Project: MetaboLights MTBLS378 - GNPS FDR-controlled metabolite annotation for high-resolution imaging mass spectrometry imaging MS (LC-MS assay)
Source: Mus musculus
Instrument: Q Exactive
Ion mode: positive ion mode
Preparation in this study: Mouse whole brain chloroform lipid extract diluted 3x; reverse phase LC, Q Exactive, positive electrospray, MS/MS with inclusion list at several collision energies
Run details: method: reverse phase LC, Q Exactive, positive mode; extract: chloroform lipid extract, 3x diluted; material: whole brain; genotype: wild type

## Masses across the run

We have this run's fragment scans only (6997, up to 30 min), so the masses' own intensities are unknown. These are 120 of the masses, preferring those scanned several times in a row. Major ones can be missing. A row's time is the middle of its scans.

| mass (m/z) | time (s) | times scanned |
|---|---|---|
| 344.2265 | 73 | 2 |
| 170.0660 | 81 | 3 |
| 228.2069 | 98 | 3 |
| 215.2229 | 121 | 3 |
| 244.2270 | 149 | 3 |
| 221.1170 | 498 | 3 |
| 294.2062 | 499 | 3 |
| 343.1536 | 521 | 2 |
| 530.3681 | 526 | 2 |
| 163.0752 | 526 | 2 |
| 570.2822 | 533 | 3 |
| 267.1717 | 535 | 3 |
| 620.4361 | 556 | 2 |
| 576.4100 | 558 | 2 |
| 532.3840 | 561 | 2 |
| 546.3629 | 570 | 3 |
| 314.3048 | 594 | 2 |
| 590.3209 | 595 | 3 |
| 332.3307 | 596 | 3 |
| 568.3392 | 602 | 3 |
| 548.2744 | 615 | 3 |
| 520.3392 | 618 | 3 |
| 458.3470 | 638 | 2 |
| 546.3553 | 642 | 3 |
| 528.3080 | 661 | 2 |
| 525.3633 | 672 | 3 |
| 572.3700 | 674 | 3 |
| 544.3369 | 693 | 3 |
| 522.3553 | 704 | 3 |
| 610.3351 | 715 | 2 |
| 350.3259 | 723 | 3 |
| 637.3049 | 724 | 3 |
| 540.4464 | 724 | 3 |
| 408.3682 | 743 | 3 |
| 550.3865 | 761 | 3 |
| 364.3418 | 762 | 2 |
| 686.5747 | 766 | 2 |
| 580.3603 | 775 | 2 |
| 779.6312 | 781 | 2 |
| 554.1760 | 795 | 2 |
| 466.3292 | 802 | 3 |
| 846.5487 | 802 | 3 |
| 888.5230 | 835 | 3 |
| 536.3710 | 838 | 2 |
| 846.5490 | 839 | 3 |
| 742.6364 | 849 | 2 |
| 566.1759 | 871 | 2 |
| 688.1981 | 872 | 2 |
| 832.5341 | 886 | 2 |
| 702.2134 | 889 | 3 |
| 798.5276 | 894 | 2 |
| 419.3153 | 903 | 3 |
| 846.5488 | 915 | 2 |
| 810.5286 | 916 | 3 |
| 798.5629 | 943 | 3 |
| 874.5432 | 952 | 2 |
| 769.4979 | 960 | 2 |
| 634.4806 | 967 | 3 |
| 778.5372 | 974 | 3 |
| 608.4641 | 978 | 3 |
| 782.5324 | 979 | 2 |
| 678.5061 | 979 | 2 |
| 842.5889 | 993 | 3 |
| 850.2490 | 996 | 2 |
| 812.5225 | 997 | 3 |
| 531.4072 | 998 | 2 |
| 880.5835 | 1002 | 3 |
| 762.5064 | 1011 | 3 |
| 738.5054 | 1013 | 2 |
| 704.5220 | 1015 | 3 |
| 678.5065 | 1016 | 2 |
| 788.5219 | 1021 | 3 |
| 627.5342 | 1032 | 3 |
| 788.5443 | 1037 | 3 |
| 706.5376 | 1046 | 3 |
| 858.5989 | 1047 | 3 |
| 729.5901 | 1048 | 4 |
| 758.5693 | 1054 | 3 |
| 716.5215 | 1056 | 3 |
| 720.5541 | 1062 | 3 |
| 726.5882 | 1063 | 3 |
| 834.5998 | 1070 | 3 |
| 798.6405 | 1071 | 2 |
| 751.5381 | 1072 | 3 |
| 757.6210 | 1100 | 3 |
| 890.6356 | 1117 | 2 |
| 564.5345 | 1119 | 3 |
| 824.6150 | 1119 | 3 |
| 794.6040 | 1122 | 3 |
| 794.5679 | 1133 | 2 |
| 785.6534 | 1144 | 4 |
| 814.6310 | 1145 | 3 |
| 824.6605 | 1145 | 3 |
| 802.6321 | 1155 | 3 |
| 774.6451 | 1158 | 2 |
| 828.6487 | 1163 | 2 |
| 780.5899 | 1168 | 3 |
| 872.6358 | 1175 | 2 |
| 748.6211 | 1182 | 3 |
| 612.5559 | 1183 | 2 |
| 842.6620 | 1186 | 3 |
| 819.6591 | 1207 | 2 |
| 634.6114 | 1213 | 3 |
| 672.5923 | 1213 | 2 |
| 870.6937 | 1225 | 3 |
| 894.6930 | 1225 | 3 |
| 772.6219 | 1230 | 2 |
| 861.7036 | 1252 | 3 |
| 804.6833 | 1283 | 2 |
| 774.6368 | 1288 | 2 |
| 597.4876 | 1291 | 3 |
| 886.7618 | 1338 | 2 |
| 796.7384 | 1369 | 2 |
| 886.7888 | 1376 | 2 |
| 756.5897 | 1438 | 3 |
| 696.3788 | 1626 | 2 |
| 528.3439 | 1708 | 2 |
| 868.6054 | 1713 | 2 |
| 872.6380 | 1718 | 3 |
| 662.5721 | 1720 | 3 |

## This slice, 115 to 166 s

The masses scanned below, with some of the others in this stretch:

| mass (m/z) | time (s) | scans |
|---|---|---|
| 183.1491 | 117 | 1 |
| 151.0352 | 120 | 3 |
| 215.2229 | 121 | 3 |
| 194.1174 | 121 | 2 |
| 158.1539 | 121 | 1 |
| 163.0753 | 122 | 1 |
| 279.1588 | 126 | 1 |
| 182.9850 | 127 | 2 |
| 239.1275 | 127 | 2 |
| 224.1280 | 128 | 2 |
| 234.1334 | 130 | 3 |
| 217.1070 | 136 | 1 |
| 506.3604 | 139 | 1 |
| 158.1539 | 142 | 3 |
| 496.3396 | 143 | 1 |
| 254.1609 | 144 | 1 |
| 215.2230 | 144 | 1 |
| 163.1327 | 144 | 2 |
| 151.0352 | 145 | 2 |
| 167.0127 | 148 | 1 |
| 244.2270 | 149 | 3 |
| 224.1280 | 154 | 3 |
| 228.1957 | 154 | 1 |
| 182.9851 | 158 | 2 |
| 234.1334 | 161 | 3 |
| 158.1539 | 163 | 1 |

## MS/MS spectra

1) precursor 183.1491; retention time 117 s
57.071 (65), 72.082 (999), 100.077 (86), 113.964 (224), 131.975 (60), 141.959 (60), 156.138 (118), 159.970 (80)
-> Ion C10H19N2O+, likely [M+H]+ of C10H18N2O; structure open.
Peaks: 57.071 C4H9+; 72.082 C4H10N+; 100.077 C5H10NO+ (C5H9N lost); 156.138 C9H18NO+ (HCN lost)

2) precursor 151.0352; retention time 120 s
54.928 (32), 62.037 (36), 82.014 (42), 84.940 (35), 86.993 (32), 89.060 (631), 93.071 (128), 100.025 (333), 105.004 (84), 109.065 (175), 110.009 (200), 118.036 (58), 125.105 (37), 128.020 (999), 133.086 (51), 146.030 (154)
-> Probably not a sample metabolite as such: magnesium adduct ion, MgC5H7N2O2+.

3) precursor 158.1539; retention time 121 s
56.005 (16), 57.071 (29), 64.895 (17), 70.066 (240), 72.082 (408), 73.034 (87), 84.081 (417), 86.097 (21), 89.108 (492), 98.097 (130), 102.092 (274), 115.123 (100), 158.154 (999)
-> Ion C9H20NO+, likely [M+H]+ of C9H19NO; structure open.
Chance of each structure for C9H19NO [M+H]+: 0.42 2,2,6,6-Tetramethyl-4-piperidinol, CC1(C)CC(O)CC(C)(C)N1; 0.58 none of these
Peaks: 57.071 C4H9+; 70.066 C4H8N+ (C5H12O lost); 72.082 C4H10N+ (C5H10O lost); 84.081 C5H10N+ (C4H10O lost); 86.097 C5H12N+ (C4H8O lost); 98.097 C6H12N+ (C3H8O lost); 102.092 C5H12NO+ (C4H8 lost); 158.154 C9H20NO+ precursor

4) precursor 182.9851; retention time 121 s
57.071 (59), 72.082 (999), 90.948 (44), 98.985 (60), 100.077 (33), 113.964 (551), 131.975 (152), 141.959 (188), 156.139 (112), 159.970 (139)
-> Probably not a sample metabolite as such: iron adduct ion, FeC5H7N2O2+.

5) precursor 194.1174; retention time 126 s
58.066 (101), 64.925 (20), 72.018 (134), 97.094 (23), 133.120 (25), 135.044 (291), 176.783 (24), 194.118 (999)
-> Ion C11H16NO2+, likely [M+H]+ of C11H15NO2; structure open.
Chance of each structure for C11H15NO2 [M+H]+: 0.12 1,3-Benzodioxolylbutanamine, CCC(N)Cc1ccc2c(c1)OCO2; 0.05 CNC(C)Cc1cccc(C(=O)O)c1 (in silico); 0.03 3-[[ethyl(methyl)amino]methyl]benzoic acid, CCN(C)Cc1cccc(C(=O)O)c1; 0.80 none of these
Peaks: 58.066 C3H8N+; 135.044 C8H7O2+ (C3H9N lost); 194.118 C11H16NO2+ precursor

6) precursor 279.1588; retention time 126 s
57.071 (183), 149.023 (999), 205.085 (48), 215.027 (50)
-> Ion C16H23O4+, likely [M+H]+ of C16H22O4; structure open. Likely class: Benzene and substituted derivatives.
Peaks: 57.071 C4H9+; 149.023 C8H5O3+

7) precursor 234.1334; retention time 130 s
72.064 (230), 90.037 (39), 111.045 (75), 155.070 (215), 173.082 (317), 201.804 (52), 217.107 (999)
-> Ion formula C10H20NO5+; adduct and structure open. This scan alone may not settle the call.

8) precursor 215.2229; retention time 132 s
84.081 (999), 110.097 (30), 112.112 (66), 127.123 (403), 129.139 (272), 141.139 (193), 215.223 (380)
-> Ion C11H27N4+, likely [M+H]+ of C11H26N4; structure open. Likely class: Organonitrogen compounds.
Chance of each structure for C11H26N4 [M+H]+: 0.23 C=NCCCNCCCCNCCCN; 0.06 1,4,8,12-tetrazacyclopentadecane, C1CNCCCNCCNCCCNC1; 0.04 1,4,7,11-tetrazacyclopentadecane, C1CCNCCNCCNCCCNC1; 0.67 none of these
Peaks: 84.081 C5H10N+; 112.112 C7H14N+; 127.123 C7H15N2+ (C4H12N2 lost); 129.139 C7H17N2+ (C4H10N2 lost); 141.139 C8H17N2+ (C3H10N2 lost); 215.223 C11H27N4+ precursor

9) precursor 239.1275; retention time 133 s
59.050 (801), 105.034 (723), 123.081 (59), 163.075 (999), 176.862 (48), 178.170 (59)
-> Ion C13H19O4+, likely [M+H]+ of C13H18O4; structure open.
Chance of each structure for C13H18O4 [M+H]+: 0.14 2-[2-(2-methoxyethoxy)ethoxy]-1-phenylethanone, COCCOCCOCC(=O)c1ccccc1; 0.09 1-(2-hydroxypropoxy)propan-2-yl benzoate, CC(O)COCC(C)OC(=O)c1ccccc1; 0.77 none of these
Peaks: 59.050 C3H7O+; 105.034 C7H5O+; 123.081 C8H11O+; 163.075 C10H11O2+ (C3H8O2 lost)

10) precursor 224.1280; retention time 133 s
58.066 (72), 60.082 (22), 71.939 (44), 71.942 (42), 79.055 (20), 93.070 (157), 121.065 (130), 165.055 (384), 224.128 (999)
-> Ion formula C12H18NO3+; adduct and structure open.
Peaks: 58.066 C3H8N+; 60.082 C3H10N+; 79.055 C6H7+; 93.070 C7H9+; 121.065 C8H9O+; 165.055 C9H9O3+ (C3H9N lost); 224.128 C12H18NO3+ precursor

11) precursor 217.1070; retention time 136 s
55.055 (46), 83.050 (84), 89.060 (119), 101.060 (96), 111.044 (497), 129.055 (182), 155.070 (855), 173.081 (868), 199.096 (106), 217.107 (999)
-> Tentatively Lactone G (AA-DEG), O=C1CCCCC(=O)OCCOCCO1 (C10H16O5, [M+H]+).
Chance of each structure for C10H16O5 [M+H]+: 0.62 Lactone G (AA-DEG), O=C1CCCCC(=O)OCCOCCO1; 0.38 none of these
Peaks: 55.055 C4H7+; 83.050 C5H7O+; 89.060 C4H9O2+; 101.060 C5H9O2+; 111.044 C6H7O2+; 129.055 C6H9O3+ (C4H8O2 lost); 155.070 C8H11O3+ (C2H6O2 lost); 173.081 C8H13O4+ (C2H4O lost); 217.107 C10H17O5+ precursor

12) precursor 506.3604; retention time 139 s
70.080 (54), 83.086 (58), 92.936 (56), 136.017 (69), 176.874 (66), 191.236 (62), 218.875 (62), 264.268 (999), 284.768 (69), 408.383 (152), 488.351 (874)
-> Ion formula C26H53NO6P+; adduct and structure open. This scan alone may not settle the call.

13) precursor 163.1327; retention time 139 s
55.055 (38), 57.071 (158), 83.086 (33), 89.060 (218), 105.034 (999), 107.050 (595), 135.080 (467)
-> Ion C8H19O3+, likely [M+H]+ of C8H18O3; structure open. Some main peaks are unassigned, so the spectrum may be mixed.

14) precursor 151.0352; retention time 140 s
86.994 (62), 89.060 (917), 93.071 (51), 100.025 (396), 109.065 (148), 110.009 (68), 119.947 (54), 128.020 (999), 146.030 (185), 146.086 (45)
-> Probably not a sample metabolite as such: magnesium adduct ion, MgC5H7N2O2+.

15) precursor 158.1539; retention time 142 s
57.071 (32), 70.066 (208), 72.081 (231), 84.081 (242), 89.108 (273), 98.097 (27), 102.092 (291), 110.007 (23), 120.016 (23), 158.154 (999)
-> Ion C9H20NO+, likely [M+H]+ of C9H19NO; structure open.
Peaks: 57.071 C4H9+; 70.066 C4H8N+ (C5H12O lost); 72.081 C4H10N+ (C5H10O lost); 84.081 C5H10N+ (C4H10O lost); 98.097 C6H12N+ (C3H8O lost); 102.092 C5H12NO+ (C4H8 lost); 158.154 C9H20NO+ precursor

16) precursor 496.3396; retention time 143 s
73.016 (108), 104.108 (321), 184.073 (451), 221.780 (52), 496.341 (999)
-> Ion formula C24H51NO7P+; adduct and structure open. Likely class: Glycerophospholipids.
Peaks: 104.108 C5H14NO+; 496.341 C24H51NO7P+ precursor

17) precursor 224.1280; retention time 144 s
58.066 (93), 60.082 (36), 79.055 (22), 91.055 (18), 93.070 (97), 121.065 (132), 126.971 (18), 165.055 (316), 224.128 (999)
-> Ion formula C12H18NO3+; adduct and structure open.
Peaks: 58.066 C3H8N+; 60.082 C3H10N+; 79.055 C6H7+; 91.055 C7H7+; 93.070 C7H9+; 121.065 C8H9O+; 165.055 C9H9O3+ (C3H9N lost); 224.128 C12H18NO3+ precursor

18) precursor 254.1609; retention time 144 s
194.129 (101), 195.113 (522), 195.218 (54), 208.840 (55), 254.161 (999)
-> Ion formula probably C11H20N5O2+.
Chance of each structure for C11H19N5O2 [M+H]+: 0.40 Verpacamide A, NC(N)=NCCCC1NC(=O)C2CCCN2C1=O; 0.60 none of these
Peaks: 194.129 C10H16N3O+ (CH4N2O lost); 195.113 C10H15N2O2+ (CH5N3 lost); 254.161 C11H20N5O2+ precursor

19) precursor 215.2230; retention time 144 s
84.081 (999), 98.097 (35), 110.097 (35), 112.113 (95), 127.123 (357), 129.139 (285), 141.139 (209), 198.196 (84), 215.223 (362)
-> Ion C11H27N4+, likely [M+H]+ of C11H26N4; structure open. Likely class: Organonitrogen compounds.
Chance of each structure for C11H26N4 [M+H]+: 0.23 C=NCCCNCCCCNCCCN; 0.06 1,4,8,12-tetrazacyclopentadecane, C1CNCCCNCCNCCCNC1; 0.04 1,4,7,11-tetrazacyclopentadecane, C1CCNCCNCCNCCCNC1; 0.67 none of these
Peaks: 84.081 C5H10N+; 112.113 C7H14N+; 127.123 C7H15N2+ (C4H12N2 lost); 129.139 C7H17N2+ (C4H10N2 lost); 141.139 C8H17N2+ (C3H10N2 lost); 198.196 C11H24N3+ (NH3 lost); 215.223 C11H27N4+ precursor

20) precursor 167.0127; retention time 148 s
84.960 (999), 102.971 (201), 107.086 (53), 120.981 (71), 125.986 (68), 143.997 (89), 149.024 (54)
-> Likely inorganic or metal-containing ion.

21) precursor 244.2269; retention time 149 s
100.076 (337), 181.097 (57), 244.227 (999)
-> Ion C14H30NO2+, likely [M+H]+ of C14H29NO2; structure open. This scan alone may not settle the call.
Peaks: 100.076 C5H10NO+; 244.227 C14H30NO2+ precursor

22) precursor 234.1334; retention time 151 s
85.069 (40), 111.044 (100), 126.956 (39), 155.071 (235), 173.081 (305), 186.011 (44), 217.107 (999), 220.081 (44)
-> Ion formula C10H20NO5+; adduct and structure open. This scan alone may not settle the call.

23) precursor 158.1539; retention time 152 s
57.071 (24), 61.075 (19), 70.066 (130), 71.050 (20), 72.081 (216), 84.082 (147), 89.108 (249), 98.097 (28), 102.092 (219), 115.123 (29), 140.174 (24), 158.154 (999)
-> Ion C9H20NO+, likely [M+H]+ of C9H19NO; structure open.
Peaks: 57.071 C4H9+; 70.066 C4H8N+ (C5H12O lost); 71.050 C4H7O+ (C5H13N lost); 72.081 C4H10N+ (C5H10O lost); 84.082 C5H10N+ (C4H10O lost); 98.097 C6H12N+ (C3H8O lost); 102.092 C5H12NO+ (C4H8 lost); 158.154 C9H20NO+ precursor

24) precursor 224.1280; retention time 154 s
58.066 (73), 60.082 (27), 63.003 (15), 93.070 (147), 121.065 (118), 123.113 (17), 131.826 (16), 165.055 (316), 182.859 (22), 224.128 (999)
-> Ion formula C12H18NO3+; adduct and structure open.
Peaks: 58.066 C3H8N+; 60.082 C3H10N+; 93.070 C7H9+; 121.065 C8H9O+; 165.055 C9H9O3+ (C3H9N lost); 224.128 C12H18NO3+ precursor

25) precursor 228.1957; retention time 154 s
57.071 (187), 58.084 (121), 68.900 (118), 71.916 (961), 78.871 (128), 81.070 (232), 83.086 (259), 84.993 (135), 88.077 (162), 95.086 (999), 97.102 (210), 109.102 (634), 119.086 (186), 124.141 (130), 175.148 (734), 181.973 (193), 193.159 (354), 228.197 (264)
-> Tentatively 1-(heptan-2-ylamino)cyclopentane-1-carboxylic acid, CCCCCC(C)NC1(C(=O)O)CCCC1 (C13H25NO2, [M+H]+).
Chance of each structure: 0.52 1-(heptan-2-ylamino)cyclopentane-1-carboxylic acid, CCCCCC(C)NC1(C(=O)O)CCCC1 as [M+H]+; 0.04 Hydroxymethylpentylcyclohexenecarboxaldehyde, CC(C)(O)CCCC1=CCC(C=O)CC1 as [M+NH4]+; 0.44 none of these
Peaks: 57.071 C4H9+; 81.070 C6H9+; 83.086 C6H11+; 88.077 C4H10NO+; 95.086 C7H11+; 97.102 C7H13+; 109.102 C8H13+; 119.086 C9H11+; 175.148 C13H19+ (2 H2O + NH3 lost); 193.159 C13H21O+ (H2O + NH3 lost); 228.197 C13H26NO2+ precursor

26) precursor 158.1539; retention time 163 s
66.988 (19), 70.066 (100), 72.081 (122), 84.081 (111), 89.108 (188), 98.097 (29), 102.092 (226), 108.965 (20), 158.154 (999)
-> Ion C9H20NO+, likely [M+H]+ of C9H19NO; structure open.
Peaks: 70.066 C4H8N+ (C5H12O lost); 72.081 C4H10N+ (C5H10O lost); 84.081 C5H10N+ (C4H10O lost); 98.097 C6H12N+ (C3H8O lost); 102.092 C5H12NO+ (C4H8 lost); 158.154 C9H20NO+ precursor

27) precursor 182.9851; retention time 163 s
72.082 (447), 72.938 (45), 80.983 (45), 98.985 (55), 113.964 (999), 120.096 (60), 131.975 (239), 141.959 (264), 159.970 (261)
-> Probably not a sample metabolite as such: iron adduct ion, FeC5H7N2O2+.

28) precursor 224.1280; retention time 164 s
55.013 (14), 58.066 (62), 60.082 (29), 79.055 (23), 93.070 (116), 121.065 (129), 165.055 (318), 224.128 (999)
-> Ion formula C12H18NO3+; adduct and structure open.
Peaks: 58.066 C3H8N+; 60.082 C3H10N+; 79.055 C6H7+; 93.070 C7H9+; 121.065 C8H9O+; 165.055 C9H9O3+ (C3H9N lost); 224.128 C12H18NO3+ precursor

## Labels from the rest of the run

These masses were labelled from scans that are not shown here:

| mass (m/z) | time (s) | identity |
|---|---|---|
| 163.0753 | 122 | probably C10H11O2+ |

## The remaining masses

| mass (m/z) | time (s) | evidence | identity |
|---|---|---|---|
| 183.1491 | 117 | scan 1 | probably C10H18N2O [M+H]+ |
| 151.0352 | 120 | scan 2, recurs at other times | probably a magnesium adduct ion (perhaps background, or a peak's tail) |
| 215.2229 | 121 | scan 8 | probably C11H26N4 [M+H]+ |
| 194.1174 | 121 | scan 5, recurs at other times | probably C11H15NO2 [M+H]+ (perhaps background, or a peak's tail) |
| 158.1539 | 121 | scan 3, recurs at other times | probably C9H19NO [M+H]+ (perhaps background, or a peak's tail) |
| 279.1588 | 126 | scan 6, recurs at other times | probably C16H22O4 [M+H]+ (perhaps background, or a peak's tail) |
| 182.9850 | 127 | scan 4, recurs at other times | probably an iron adduct ion (perhaps background, or a peak's tail) |
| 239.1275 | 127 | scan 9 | probably C13H18O4 [M+H]+ |
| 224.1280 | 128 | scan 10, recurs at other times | C12H18NO3+ (perhaps background, or a peak's tail) |
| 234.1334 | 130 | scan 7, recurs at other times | probably C10H20NO5+ (perhaps background, or a peak's tail) |
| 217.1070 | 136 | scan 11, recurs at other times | tentatively Lactone G (AA-DEG), C10H16O5 [M+H]+, usually a lab contaminant (perhaps background, or a peak's tail) |
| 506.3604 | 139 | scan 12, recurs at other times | probably C26H53NO6P+ (perhaps background, or a peak's tail) |
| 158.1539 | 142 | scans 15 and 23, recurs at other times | probably C9H19NO [M+H]+ (perhaps background, or a peak's tail) |
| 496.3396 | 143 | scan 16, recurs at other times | C24H51NO7P+ (perhaps background, or a peak's tail) |
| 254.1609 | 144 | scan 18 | tentatively C11H20N5O2+ |
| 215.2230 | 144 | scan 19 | probably C11H26N4 [M+H]+ |
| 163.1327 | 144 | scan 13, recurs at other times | probably C8H18O3 [M+H]+ (the spectrum may be mixed) (perhaps background, or a peak's tail) |
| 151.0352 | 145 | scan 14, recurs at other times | probably a magnesium adduct ion (perhaps background, or a peak's tail) |
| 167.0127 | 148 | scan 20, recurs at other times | probably an inorganic or metal-containing ion (perhaps background, or a peak's tail) |
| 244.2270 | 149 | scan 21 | probably C14H29NO2 [M+H]+ |
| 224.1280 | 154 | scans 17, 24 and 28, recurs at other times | C12H18NO3+ (perhaps background, or a peak's tail) |
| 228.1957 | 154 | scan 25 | tentatively 1-(heptan-2-ylamino)cyclopentane-1-carboxylic acid, C13H25NO2 [M+H]+ |
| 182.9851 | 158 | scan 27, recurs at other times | probably an iron adduct ion (perhaps background, or a peak's tail) |
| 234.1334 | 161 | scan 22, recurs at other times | probably C10H20NO5+ (perhaps background, or a peak's tail) |
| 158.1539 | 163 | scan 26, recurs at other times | probably C9H19NO [M+H]+ (perhaps background, or a peak's tail) |